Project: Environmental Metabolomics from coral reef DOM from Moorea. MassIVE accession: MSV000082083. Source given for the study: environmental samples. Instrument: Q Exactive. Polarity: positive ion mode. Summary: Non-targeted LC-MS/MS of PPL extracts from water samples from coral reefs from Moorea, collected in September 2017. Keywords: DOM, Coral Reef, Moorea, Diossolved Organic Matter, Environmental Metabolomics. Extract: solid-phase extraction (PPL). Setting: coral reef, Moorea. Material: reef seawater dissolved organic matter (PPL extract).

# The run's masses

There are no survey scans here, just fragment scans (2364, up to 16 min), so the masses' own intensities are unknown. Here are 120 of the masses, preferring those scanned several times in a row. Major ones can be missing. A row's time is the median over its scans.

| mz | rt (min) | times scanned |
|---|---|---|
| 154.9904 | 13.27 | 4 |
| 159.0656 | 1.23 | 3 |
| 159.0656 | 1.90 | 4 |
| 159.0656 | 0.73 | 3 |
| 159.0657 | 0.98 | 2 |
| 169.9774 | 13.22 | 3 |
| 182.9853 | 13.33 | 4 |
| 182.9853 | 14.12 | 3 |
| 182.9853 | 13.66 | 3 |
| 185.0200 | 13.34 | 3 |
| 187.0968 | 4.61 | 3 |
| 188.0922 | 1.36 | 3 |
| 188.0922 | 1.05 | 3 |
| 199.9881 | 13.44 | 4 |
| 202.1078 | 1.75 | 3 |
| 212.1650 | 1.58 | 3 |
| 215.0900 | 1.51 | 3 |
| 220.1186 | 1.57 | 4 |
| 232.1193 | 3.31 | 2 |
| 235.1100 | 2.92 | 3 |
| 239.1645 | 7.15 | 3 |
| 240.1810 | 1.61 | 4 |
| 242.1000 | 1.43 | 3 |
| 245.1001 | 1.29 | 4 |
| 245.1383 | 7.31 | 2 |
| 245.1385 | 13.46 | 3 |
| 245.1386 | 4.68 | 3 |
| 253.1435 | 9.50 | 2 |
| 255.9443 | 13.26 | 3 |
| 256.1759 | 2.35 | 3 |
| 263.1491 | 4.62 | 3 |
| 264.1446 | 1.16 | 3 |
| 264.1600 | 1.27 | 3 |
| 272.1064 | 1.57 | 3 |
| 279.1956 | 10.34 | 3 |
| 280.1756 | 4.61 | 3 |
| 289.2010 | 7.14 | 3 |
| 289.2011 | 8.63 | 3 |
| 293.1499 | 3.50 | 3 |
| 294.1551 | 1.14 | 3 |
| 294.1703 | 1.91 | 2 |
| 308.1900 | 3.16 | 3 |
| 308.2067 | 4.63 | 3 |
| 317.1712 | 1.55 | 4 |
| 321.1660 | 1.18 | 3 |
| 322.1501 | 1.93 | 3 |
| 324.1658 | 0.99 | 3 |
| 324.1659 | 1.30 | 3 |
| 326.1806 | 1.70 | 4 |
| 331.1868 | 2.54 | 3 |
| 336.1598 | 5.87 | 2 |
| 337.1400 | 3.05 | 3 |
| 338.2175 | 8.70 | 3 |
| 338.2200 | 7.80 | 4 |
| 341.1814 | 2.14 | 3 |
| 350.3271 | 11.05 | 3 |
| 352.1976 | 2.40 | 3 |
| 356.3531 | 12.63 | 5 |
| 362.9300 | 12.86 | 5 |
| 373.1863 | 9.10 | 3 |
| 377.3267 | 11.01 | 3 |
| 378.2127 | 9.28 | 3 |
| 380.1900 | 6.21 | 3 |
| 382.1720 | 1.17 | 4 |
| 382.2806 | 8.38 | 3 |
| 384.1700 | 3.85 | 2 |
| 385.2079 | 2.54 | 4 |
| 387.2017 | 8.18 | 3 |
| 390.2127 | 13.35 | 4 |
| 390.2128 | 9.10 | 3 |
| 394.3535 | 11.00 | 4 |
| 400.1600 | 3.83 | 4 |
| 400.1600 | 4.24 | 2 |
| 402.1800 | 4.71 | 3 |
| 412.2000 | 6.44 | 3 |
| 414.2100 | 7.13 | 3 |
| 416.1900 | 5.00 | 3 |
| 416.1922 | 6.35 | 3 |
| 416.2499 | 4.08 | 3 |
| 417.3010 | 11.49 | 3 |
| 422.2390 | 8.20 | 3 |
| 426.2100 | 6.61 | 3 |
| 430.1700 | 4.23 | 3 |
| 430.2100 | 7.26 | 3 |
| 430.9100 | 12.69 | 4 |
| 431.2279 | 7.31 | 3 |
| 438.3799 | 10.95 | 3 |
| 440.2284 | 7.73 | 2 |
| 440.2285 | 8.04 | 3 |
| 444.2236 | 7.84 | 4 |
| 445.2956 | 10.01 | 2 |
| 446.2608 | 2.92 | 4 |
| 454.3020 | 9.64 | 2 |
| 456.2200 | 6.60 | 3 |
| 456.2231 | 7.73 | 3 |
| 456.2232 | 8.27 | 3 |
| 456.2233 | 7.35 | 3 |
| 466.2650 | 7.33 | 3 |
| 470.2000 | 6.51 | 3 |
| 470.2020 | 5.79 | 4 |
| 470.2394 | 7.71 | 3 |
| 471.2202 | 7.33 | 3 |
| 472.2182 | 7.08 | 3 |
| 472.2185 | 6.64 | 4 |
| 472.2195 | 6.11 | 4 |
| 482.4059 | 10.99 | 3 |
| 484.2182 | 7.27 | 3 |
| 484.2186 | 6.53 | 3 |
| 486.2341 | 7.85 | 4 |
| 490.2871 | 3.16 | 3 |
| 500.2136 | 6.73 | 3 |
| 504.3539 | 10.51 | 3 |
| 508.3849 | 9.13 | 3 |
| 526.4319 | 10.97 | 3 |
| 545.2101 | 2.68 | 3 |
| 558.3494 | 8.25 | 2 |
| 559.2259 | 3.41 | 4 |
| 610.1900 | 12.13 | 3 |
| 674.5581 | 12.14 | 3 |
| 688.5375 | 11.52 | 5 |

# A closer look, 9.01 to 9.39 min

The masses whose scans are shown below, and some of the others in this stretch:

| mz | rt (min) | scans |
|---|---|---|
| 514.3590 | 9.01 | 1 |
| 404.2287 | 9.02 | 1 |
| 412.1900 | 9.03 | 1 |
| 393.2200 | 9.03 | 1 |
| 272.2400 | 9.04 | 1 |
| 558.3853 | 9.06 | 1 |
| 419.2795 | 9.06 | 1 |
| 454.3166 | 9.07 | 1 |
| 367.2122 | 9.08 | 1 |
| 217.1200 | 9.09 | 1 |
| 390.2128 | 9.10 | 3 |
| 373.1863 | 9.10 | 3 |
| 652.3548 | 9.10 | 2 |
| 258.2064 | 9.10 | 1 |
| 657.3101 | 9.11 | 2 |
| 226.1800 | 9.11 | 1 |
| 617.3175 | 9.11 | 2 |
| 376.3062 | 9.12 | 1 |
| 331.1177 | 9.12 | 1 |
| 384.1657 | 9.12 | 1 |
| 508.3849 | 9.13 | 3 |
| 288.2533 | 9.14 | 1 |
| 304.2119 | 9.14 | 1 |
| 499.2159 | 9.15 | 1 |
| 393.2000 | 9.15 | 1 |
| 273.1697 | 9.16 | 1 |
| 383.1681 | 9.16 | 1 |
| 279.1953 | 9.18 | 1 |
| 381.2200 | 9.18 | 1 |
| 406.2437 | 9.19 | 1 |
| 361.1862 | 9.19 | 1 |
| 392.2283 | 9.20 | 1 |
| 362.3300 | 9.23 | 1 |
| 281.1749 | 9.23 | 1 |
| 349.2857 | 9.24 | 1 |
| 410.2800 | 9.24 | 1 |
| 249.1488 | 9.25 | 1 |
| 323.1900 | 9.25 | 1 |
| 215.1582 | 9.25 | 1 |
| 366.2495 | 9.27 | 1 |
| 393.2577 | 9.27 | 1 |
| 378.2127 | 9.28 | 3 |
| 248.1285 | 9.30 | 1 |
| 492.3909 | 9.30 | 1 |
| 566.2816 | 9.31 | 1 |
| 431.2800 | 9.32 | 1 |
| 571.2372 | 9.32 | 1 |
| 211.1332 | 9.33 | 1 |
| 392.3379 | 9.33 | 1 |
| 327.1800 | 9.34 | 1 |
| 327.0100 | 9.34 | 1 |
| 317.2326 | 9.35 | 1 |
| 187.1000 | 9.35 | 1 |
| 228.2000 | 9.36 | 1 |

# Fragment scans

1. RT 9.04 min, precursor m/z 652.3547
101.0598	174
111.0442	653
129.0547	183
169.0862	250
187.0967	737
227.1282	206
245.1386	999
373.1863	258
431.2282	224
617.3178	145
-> C30H54NO14+; most likely C30H50O14 as [M+NH4]+. No structure assigned. Likely class: Carboxylic acids and derivatives.
Peak assignments: m/z 101.0598 C5H9O2+; m/z 111.0442 C6H7O2+; m/z 129.0547 C6H9O3+; m/z 169.0862 C9H13O3+; m/z 187.0967 C9H15O4+; m/z 227.1282 C12H19O4+; m/z 245.1386 C12H21O5+; m/z 373.1863 C18H29O8+; m/z 431.2282 C21H35O9+; m/z 617.3178 C30H49O13+ (H2O + NH3 lost)

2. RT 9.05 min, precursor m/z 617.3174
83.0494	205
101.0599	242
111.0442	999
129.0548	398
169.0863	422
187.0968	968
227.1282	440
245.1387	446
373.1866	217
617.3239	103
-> Comes out with scan 1, and the two masses fit one molecule, C30H50O14, as [M+NH4]+ there and [M+H-H2O]+ here. The ion is then C30H49O13+.
Peak assignments: m/z 83.0494 C5H7O+; m/z 101.0599 C5H9O2+; m/z 111.0442 C6H7O2+; m/z 129.0548 C6H9O3+; m/z 169.0863 C9H13O3+; m/z 187.0968 C9H15O4+; m/z 227.1282 C12H19O4+; m/z 245.1387 C12H21O5+; m/z 373.1866 C18H29O8+; m/z 617.3239 C30H49O13+ precursor

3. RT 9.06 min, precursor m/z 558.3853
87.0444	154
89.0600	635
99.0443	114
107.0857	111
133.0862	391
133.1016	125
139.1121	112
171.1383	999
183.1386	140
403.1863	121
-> Tentatively CCCCCCCC(=O)OCCOCCOCCOCCOCCOCCOCCOCCOCCO (C26H52O11, [M+NH4]+). A better scan would help confirm this.
Peak assignments: m/z 87.0444 C4H7O2+; m/z 89.0600 C4H9O2+; m/z 99.0443 C5H7O2+; m/z 107.0857 C8H11+; m/z 133.0862 C6H13O3+; m/z 133.1016 C10H13+; m/z 139.1121 C9H15O+; m/z 171.1383 C10H19O2+; m/z 183.1386 C11H19O2+
Possible structures for C26H52O11 [M+NH4]+ (probability): CCCCCCCC(=O)OCCOCCOCCOCCOCCOCCOCCOCCOCCO: 0.67; CCCCC(CC)C(=O)OCCOCCOCCOCCOCCOCCOCCOCCOCCO: 0.04; not listed: 0.29

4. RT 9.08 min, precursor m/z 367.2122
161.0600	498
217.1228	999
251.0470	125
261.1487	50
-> C20H31O6+; most likely C20H30O6 as [M+H]+. No structure assigned.
Peak assignments: m/z 161.0600 C10H9O2+; m/z 217.1228 C14H17O2+ (C6H14O4 lost); m/z 261.1487 C16H21O3+ (C4H10O3 lost)

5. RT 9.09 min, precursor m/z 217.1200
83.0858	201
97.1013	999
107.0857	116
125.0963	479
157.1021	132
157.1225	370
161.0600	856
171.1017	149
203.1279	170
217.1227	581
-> Fragments with one fitting formula: 171.1017 C9H15O3+, 125.0963 C8H13O+, 107.0857 C8H11+, 97.1013 C7H13+, 83.0858 C6H11+. No formula scored well. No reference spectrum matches.

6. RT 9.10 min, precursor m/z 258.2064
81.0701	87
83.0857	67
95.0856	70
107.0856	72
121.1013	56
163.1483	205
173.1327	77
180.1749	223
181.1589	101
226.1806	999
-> Composition C14H28NO3+; not identified further. Likely class: Fatty Acyls.
Peak assignments: m/z 81.0701 C6H9+ (C8H19NO3 lost); m/z 83.0857 C6H11+ (C8H17NO3 lost); m/z 95.0856 C7H11+ (C7H17NO3 lost); m/z 107.0856 C8H11+; m/z 121.1013 C9H13+; m/z 163.1483 C12H19+; m/z 173.1327 C13H17+; m/z 180.1749 C12H22N+ (C2H6O3 lost); m/z 181.1589 C12H21O+ (C2H7NO2 lost); m/z 226.1806 C13H24NO2+ (CH4O lost)

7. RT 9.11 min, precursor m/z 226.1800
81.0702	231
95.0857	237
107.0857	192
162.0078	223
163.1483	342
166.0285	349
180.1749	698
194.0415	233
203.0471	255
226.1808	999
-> Composition C13H24NO2+; not identified further.
Peak assignments: m/z 81.0702 C6H9+ (C7H15NO2 lost); m/z 95.0857 C7H11+ (C6H13NO2 lost); m/z 107.0857 C8H11+ (C5H13NO2 lost); m/z 163.1483 C12H19+ (CH5NO2 lost); m/z 180.1749 C12H22N+ (CH2O2 lost); m/z 226.1808 C13H24NO2+ precursor

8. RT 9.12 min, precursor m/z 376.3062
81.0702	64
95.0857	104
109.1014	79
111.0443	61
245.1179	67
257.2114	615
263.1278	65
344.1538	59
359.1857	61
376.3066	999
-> Fragments with one fitting formula: 111.0443 C6H7O2+, 109.1014 C8H13+, 95.0857 C7H11+, 81.0702 C6H9+. Tentative formulas, best first: C20H42NO5+ 0.38. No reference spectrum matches.

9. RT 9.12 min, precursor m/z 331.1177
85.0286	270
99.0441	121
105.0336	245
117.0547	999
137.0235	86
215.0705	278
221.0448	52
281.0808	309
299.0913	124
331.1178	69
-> C18H19O6+; most likely C18H18O6 as [M+H]+. No structure assigned. Likely class: Benzene and substituted derivatives.
Peak assignments: m/z 85.0286 C4H5O2+; m/z 99.0441 C5H7O2+; m/z 105.0336 C7H5O+; m/z 117.0547 C5H9O3+; m/z 137.0235 C7H5O3+ (C11H14O3 lost); m/z 215.0705 C13H11O3+ (C5H8O3 lost); m/z 221.0448 C11H9O5+ (C7H10O lost); m/z 281.0808 C17H13O4+; m/z 299.0913 C17H15O5+ (CH4O lost); m/z 331.1178 C18H19O6+ precursor

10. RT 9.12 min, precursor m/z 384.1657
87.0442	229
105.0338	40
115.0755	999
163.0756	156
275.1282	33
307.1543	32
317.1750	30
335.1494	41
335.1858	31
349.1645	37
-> Tentative formulas, best first: C18H26NO8+ 0.74. The first would be C18H22O8 as [M+NH4]+. Under C18H26NO8+: peaks explained: 163.0756 C10H11O2+, 115.0755 C6H11O2+, 105.0338 C7H5O+, 87.0442 C4H7O2+. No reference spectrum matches.

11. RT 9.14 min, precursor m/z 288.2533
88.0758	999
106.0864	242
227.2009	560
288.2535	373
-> Putatively Lauryl diethanolamide (C16H33NO3, [M+H]+): CCCCCCCCCCCC(=O)N(CCO)CCO Chain, branch and double-bond positions are not determined. (Lipids and lipid-like molecules > Fatty Acyls).
Peak assignments: m/z 88.0758 C4H10NO+; m/z 106.0864 C4H12NO2+ (C12H22O lost); m/z 227.2009 C14H27O2+ (C2H7NO lost); m/z 288.2535 C16H34NO3+ precursor

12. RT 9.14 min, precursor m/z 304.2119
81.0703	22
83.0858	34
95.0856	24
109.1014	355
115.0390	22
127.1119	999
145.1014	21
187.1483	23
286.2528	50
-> C15H30NO5+; most likely C15H26O5 as [M+NH4]+. No structure assigned.
Peak assignments: m/z 109.1014 C8H13+ (C7H17NO5 lost); m/z 127.1119 C8H15O+ (C7H15NO4 lost)

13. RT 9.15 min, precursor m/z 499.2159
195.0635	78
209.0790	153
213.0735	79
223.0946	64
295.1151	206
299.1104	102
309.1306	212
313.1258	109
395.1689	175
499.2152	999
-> C22H36NaO11+; most likely C22H36O11 as [M+Na]+. No structure assigned.
Peak assignments: m/z 195.0635 C8H12NaO4+; m/z 209.0790 C9H14NaO4+; m/z 213.0735 C8H14NaO5+; m/z 223.0946 C10H16NaO4+; m/z 295.1151 C13H20NaO6+; m/z 299.1104 C12H20NaO7+; m/z 309.1306 C14H22NaO6+ (C8H14O5 lost); m/z 313.1258 C13H22NaO7+ (C9H14O4 lost); m/z 395.1689 C18H28NaO8+ (C4H8O3 lost); m/z 499.2152 C22H36NaO11+ precursor

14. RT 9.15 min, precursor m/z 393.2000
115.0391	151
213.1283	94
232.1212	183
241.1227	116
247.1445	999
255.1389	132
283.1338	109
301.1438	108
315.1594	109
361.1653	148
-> Fragments with one fitting formula: 115.0391 C5H7O3+. Tentative formulas, best first: C18H30N2NaO6+ 0.09. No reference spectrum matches.

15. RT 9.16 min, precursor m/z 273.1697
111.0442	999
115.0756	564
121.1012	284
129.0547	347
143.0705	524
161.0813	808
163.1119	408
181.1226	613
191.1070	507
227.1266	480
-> Tentative composition C14H25O5+.
Peak assignments: m/z 111.0442 C6H7O2+ (C8H18O3 lost); m/z 115.0756 C6H11O2+ (C8H14O3 lost); m/z 121.1012 C9H13+ (C5H12O5 lost); m/z 129.0547 C6H9O3+ (C8H16O2 lost); m/z 143.0705 C7H11O3+ (C7H14O2 lost); m/z 161.0813 C7H13O4+ (C7H12O lost); m/z 163.1119 C11H15O+; m/z 181.1226 C11H17O2+ (C3H8O3 lost); m/z 191.1070 C12H15O2+
Possible structures for C14H24O5 [M+H]+ (probability): dimethyl 4-oxododecanedioate, COC(=O)CCCCCCCC(=O)CCC(=O)OC: 0.10; dimethyl 6-oxododecanedioate, COC(=O)CCCCCC(=O)CCCCC(=O)OC: 0.04; methyl 4-[5-(4-methoxy-4-oxobutyl)oxolan-2-yl]butanoate, COC(=O)CCCC1CCC(CCCC(=O)OC)O1: 0.03; not listed: 0.83

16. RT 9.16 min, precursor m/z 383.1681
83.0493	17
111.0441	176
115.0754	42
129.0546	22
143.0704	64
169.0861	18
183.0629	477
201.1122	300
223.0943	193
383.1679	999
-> C17H28NaO8+; most likely C17H28O8 as [M+Na]+. No structure assigned.
Peak assignments: m/z 111.0441 C6H7O2+; m/z 115.0754 C6H11O2+; m/z 129.0546 C6H9O3+; m/z 143.0704 C7H11O3+; m/z 183.0629 C7H12NaO4+; m/z 201.1122 C10H17O4+ (C7H11NaO4 lost); m/z 223.0943 C10H16NaO4+ (C7H12O4 lost); m/z 383.1679 C17H28NaO8+ precursor

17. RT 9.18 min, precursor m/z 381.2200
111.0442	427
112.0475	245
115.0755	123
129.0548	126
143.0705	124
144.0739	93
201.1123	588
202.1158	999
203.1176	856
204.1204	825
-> Fragments with one fitting formula: 143.0705 C7H11O3+, 129.0548 C6H9O3+, 115.0755 C6H11O2+, 111.0442 C6H7O2+. No formula scored well. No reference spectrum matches.

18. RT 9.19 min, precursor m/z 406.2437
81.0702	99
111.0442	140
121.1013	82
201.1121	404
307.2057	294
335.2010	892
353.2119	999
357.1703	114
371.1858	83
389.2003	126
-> Composition C19H36NO8+; not identified further. A better scan would help confirm this. Much of the strong signal is not assigned to this ion.

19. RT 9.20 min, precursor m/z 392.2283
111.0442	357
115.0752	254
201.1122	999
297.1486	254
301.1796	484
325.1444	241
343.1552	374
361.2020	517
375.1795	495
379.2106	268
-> C18H34NO8+; most likely C18H30O8 as [M+NH4]+. No structure assigned.
Peak assignments: m/z 111.0442 C6H7O2+; m/z 115.0752 C6H11O2+; m/z 201.1122 C10H17O4+ (C8H17NO4 lost)

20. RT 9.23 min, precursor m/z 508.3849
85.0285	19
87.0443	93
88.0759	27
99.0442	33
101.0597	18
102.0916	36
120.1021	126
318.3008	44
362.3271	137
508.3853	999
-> Losses from the precursor: C6H10O4 to 362.3271. Tentative formulas, best first: C26H54NO8+ 0.79. Under C26H54NO8+: assigned ions: 362.3271 C20H44NO4+, 318.3008 C18H40NO3+, 101.0597 C5H9O2+, 99.0442 C5H7O2+, 87.0443 C4H7O2+, 85.0285 C4H5O2+. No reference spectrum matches.

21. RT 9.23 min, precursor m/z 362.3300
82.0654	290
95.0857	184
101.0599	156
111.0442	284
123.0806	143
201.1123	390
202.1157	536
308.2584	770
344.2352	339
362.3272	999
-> Fragments with one fitting formula: 123.0806 C8H11O+, 111.0442 C6H7O2+, 101.0599 C5H9O2+, 95.0857 C7H11+, 82.0654 C5H8N+. No formula scored well. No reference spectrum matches.

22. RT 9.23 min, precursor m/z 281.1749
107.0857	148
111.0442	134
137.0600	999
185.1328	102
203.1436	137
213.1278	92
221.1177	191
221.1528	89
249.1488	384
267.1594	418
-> C16H25O4+; most likely C16H24O4 as [M+H]+. No structure assigned.
Peak assignments: m/z 107.0857 C8H11+ (C8H14O4 lost); m/z 111.0442 C6H7O2+ (C10H18O2 lost); m/z 137.0600 C8H9O2+ (C8H16O2 lost); m/z 185.1328 C14H17+; m/z 203.1436 C14H19O+ (C2H6O3 lost); m/z 213.1278 C15H17O+; m/z 221.1177 C13H17O3+ (C3H8O lost); m/z 249.1488 C15H21O3+ (CH4O lost); m/z 267.1594 C15H23O4+ (CH2 lost)

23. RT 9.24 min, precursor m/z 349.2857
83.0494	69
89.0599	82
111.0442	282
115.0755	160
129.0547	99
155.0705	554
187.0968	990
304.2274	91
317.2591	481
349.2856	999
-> Tentative composition C21H37N2O2+. A better scan would help confirm this.

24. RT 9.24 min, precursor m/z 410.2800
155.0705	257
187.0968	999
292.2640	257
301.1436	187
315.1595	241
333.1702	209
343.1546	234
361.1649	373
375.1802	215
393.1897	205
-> Fragments with one fitting formula: 155.0705 C8H11O3+. No formula scored well. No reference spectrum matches.

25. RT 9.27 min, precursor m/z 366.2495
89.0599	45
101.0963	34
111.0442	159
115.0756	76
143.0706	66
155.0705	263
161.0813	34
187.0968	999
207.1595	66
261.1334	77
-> C17H36NO7+; most likely C17H32O7 as [M+NH4]+. No structure assigned.
Peak assignments: m/z 89.0599 C4H9O2+; m/z 111.0442 C6H7O2+; m/z 115.0756 C6H11O2+; m/z 143.0706 C7H11O3+; m/z 155.0705 C8H11O3+; m/z 187.0968 C9H15O4+; m/z 207.1595 C10H23O4+ (C7H13NO3 lost)
Possible structures for C17H32O7 [M+NH4]+ (probability): CCCCOCCOCCOCCOC(=O)CCCCC(=O)OC (in silico): 0.15; not listed: 0.85

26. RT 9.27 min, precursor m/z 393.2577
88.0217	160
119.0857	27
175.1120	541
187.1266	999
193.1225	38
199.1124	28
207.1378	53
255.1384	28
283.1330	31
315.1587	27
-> Tentative formulas, best first: C22H37N2O2S+ 0.63. The first would be C22H36N2O2S as [M+H]+. Under C22H37N2O2S+: assigned ions: 207.1378 C13H19O2+, 187.1266 C9H19N2S+, 175.1120 C12H15O+, 88.0217 C3H6NS+. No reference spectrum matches.

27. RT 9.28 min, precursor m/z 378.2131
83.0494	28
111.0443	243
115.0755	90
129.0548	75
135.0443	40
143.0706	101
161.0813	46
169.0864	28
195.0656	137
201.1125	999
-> C17H32NO8+; most likely C17H28O8 as [M+NH4]+. No structure assigned.
Peak assignments: m/z 111.0443 C6H7O2+; m/z 115.0755 C6H11O2+; m/z 129.0548 C6H9O3+; m/z 135.0443 C8H7O2+; m/z 143.0706 C7H11O3+; m/z 161.0813 C7H13O4+; m/z 195.0656 C10H11O4+; m/z 201.1125 C10H17O4+ (C7H15NO4 lost)

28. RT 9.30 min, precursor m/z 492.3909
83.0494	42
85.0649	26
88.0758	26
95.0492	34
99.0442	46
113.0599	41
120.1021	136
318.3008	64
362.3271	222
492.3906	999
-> C26H54NO7+; most likely C26H54NO7 as [M]+. No structure assigned.
Peak assignments: m/z 83.0494 C5H7O+; m/z 85.0649 C5H9O+; m/z 88.0758 C4H10NO+; m/z 95.0492 C6H7O+; m/z 99.0442 C5H7O2+; m/z 113.0599 C6H9O2+; m/z 120.1021 C5H14NO2+; m/z 318.3008 C18H40NO3+ (C8H14O4 lost); m/z 362.3271 C20H44NO4+ (C6H10O3 lost); m/z 492.3906 C26H54NO7+ precursor

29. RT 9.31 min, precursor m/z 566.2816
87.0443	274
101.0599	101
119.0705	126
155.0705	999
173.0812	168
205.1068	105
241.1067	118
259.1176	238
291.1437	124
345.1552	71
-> C25H44NO13+; most likely C25H40O13 as [M+NH4]+. No structure assigned. Likely class: Carboxylic acids and derivatives.
Peak assignments: m/z 87.0443 C4H7O2+; m/z 101.0599 C5H9O2+; m/z 119.0705 C5H11O3+; m/z 155.0705 C8H11O3+; m/z 173.0812 C8H13O4+; m/z 205.1068 C9H17O5+; m/z 241.1067 C12H17O5+; m/z 259.1176 C12H19O6+; m/z 291.1437 C13H23O7+; m/z 345.1552 C16H25O8+
Possible structures for C25H40O13 [M+NH4]+ (probability): COC(=O)CC(C)OC(=O)CC(C)OC(=O)CC(C)OC(=O)CC(C)OC(=O)CC(C)OC(=O)CC(C)O (in silico): 0.16; not listed: 0.84

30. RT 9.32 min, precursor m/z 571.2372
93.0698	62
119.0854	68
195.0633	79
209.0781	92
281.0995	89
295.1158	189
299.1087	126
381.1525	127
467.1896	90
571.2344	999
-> Comes out with scan 29, and the two masses fit one molecule, C25H40O13, as [M+NH4]+ there and [M+Na]+ here. The ion is then C25H40NaO13+.
Peak assignments: m/z 93.0698 C7H9+; m/z 119.0854 C9H11+; m/z 195.0633 C8H12NaO4+; m/z 209.0781 C9H14NaO4+; m/z 281.0995 C12H18NaO6+; m/z 295.1158 C13H20NaO6+; m/z 381.1525 C17H26NaO8+ (C8H14O5 lost); m/z 467.1896 C21H32NaO10+ (C4H8O3 lost); m/z 571.2344 C25H40NaO13+ precursor
Possible structures for C25H40O13 [M+Na]+ (probability): CCC(O)C(=O)OC(CC)C(=O)OC(CC)C(=O)OC(CC)C(=O)OC(CC)C(=O)OC(CC)C(=O)OC: 0.07; COC(=O)CC(C)OC(=O)CC(C)OC(=O)CC(C)OC(=O)CC(C)OC(=O)CC(C)OC(=O)CC(C)O (in silico): 0.06; not listed: 0.87

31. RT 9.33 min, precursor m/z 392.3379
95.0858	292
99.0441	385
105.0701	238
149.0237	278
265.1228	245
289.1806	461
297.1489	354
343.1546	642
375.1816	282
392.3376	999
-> Tentative composition C21H46NO5+. Another ion of the same compound would help confirm this.
Peak assignments: m/z 95.0858 C7H11+; m/z 99.0441 C5H7O2+; m/z 105.0701 C8H9+; m/z 392.3376 C21H46NO5+ precursor

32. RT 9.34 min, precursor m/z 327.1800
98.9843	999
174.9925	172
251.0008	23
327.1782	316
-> Tentative composition C17H27O6+. A better scan would help confirm this. Much of the strong signal is not assigned to this ion.

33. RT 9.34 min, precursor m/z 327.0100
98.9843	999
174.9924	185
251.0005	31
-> Tentative composition C9H19Cl3O4P+.
Possible structures for C9H18Cl3O4P [M+H]+ (probability): Tris(2-chloropropyl) phosphate, CC(Cl)COP(=O)(OCC(C)Cl)OCC(C)Cl: 0.39; Tris(1-chloro-2-propyl)phosphate, CC(CCl)OP(=O)(OC(C)CCl)OC(C)CCl: 0.17; bis(1-chloropropan-2-yl) 2-chloropropyl phosphate, CC(Cl)COP(=O)(OC(C)CCl)OC(C)CCl: 0.06; 1-chloropropan-2-yl bis(2-chloropropyl) phosphate, CC(Cl)COP(=O)(OCC(C)Cl)OC(C)CCl: 0.04; Tris(3-chloropropyl) phosphate, O=P(OCCCCl)(OCCCCl)OCCCCl: 0.04; not listed: 0.30

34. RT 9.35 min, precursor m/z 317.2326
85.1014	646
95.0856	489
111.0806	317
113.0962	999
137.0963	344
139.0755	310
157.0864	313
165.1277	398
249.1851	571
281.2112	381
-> C17H33O5+; most likely C17H32O5 as [M+H]+. No structure assigned.
Peak assignments: m/z 85.1014 C6H13+; m/z 95.0856 C7H11+; m/z 111.0806 C7H11O+; m/z 113.0962 C7H13O+; m/z 137.0963 C9H13O+; m/z 139.0755 C8H11O2+; m/z 157.0864 C8H13O3+ (C9H20O2 lost); m/z 165.1277 C11H17O+; m/z 249.1851 C16H25O2+; m/z 281.2112 C17H29O3+ (2 H2O lost)

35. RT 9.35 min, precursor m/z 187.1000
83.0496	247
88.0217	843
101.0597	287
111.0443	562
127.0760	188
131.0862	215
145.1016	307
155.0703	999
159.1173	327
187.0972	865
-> Fragments with one fitting formula: 145.1016 C11H13+, 131.0862 C10H11+. No formula scored well. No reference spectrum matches.

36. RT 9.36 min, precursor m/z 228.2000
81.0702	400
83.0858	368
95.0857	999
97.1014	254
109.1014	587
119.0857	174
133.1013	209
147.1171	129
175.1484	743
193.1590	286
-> No formula scored well. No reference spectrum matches.

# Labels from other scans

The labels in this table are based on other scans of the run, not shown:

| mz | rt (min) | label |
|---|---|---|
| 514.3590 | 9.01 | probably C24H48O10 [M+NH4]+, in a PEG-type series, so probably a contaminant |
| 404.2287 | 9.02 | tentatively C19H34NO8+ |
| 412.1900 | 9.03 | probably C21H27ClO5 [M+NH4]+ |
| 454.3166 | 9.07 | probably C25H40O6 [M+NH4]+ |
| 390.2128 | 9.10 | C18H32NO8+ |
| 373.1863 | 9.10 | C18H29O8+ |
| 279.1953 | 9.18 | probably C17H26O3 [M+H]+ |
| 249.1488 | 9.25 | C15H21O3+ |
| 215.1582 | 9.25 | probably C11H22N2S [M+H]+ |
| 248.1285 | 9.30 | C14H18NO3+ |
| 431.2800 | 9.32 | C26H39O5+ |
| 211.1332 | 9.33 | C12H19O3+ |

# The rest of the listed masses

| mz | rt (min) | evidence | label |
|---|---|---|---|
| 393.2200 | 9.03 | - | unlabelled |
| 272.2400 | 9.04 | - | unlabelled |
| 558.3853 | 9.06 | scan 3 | tentatively CCCCCCCC(=O)OCCOCCOCCOCCOCCOCCOCCOCCOCCO, C26H52O11 [M+NH4]+, usually a lab contaminant |
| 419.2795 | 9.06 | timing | probably [M+H-H2O]+ of the molecule that gives 454.3166 (C25H40O6) |
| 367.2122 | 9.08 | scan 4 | probably C20H30O6 [M+H]+ |
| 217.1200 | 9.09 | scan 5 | unlabelled |
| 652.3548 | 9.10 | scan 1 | probably C30H50O14 [M+NH4]+ |
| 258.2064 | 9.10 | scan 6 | C14H28NO3+ |
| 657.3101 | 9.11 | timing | probably [M+Na]+ of the molecule that gives 652.3548 (C30H50O14) |
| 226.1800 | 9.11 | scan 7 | C13H24NO2+ |
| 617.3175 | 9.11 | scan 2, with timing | probably [M+H-H2O]+ of the molecule that gives 652.3548 (C30H50O14) |
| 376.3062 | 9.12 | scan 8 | unlabelled |
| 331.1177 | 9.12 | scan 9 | probably C18H18O6 [M+H]+ |
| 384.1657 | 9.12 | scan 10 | unlabelled |
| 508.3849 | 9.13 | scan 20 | unlabelled |
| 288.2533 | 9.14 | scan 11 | putatively Lauryl diethanolamide or an isomer, C16H33NO3 [M+H]+, usually a lab contaminant |
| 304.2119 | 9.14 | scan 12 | probably C15H26O5 [M+NH4]+ |
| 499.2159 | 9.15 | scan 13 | probably C22H36O11 [M+Na]+ |
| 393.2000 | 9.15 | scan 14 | unlabelled |
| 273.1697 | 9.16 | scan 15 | tentatively C14H25O5+ |
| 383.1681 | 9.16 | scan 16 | probably C17H28O8 [M+Na]+ |
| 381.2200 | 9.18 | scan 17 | unlabelled |
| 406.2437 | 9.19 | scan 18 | probably C19H36NO8+ (the spectrum may be mixed) |
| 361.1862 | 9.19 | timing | probably [M+H]+ of the molecule that gives 383.1681 (C17H28O8) |
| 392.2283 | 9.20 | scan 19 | probably C18H30O8 [M+NH4]+ |
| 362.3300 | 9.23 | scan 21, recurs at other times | unlabelled (perhaps background, or a peak's tail) |
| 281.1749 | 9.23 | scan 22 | probably C16H24O4 [M+H]+ |
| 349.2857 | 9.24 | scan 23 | tentatively C21H37N2O2+ |
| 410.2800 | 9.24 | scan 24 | unlabelled |
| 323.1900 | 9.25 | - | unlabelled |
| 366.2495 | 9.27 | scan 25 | probably C17H32O7 [M+NH4]+, in a PEG-type series, so probably a contaminant |
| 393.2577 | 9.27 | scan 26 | unlabelled |
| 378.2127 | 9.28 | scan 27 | probably C17H28O8 [M+NH4]+ |
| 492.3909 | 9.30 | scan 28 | probably C26H54NO7 [M]+ |
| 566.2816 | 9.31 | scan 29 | probably C25H40O13 [M+NH4]+ |
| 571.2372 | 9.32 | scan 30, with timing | probably [M+Na]+ of the molecule that gives 566.2816 (C25H40O13) |
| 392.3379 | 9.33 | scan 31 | tentatively C21H46NO5+ |
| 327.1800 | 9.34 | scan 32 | tentatively C17H27O6+ (the spectrum may be mixed) |
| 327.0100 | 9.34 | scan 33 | tentatively C9H19Cl3O4P+ |
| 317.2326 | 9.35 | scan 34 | probably C17H32O5 [M+H]+ |
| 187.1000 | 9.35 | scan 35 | unlabelled |
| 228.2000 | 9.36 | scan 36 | unlabelled |

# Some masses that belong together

- At 9.07 min, 2 masses probably come from one molecule, C25H40O6: 454.3166 [M+NH4]+ and 419.2795 [M+H-H2O]+.
- At 9.10 min, 3 masses probably come from one molecule, C30H50O14: 652.3548 [M+NH4]+, 657.3101 [M+Na]+ and 617.3175 [M+H-H2O]+.
- At 9.16 min, 2 masses probably come from one molecule, C17H28O8: 383.1681 [M+Na]+ and 361.1862 [M+H]+.
- At 9.31 min, 2 masses probably come from one molecule, C25H40O13: 566.2816 [M+NH4]+ and 571.2372 [M+Na]+.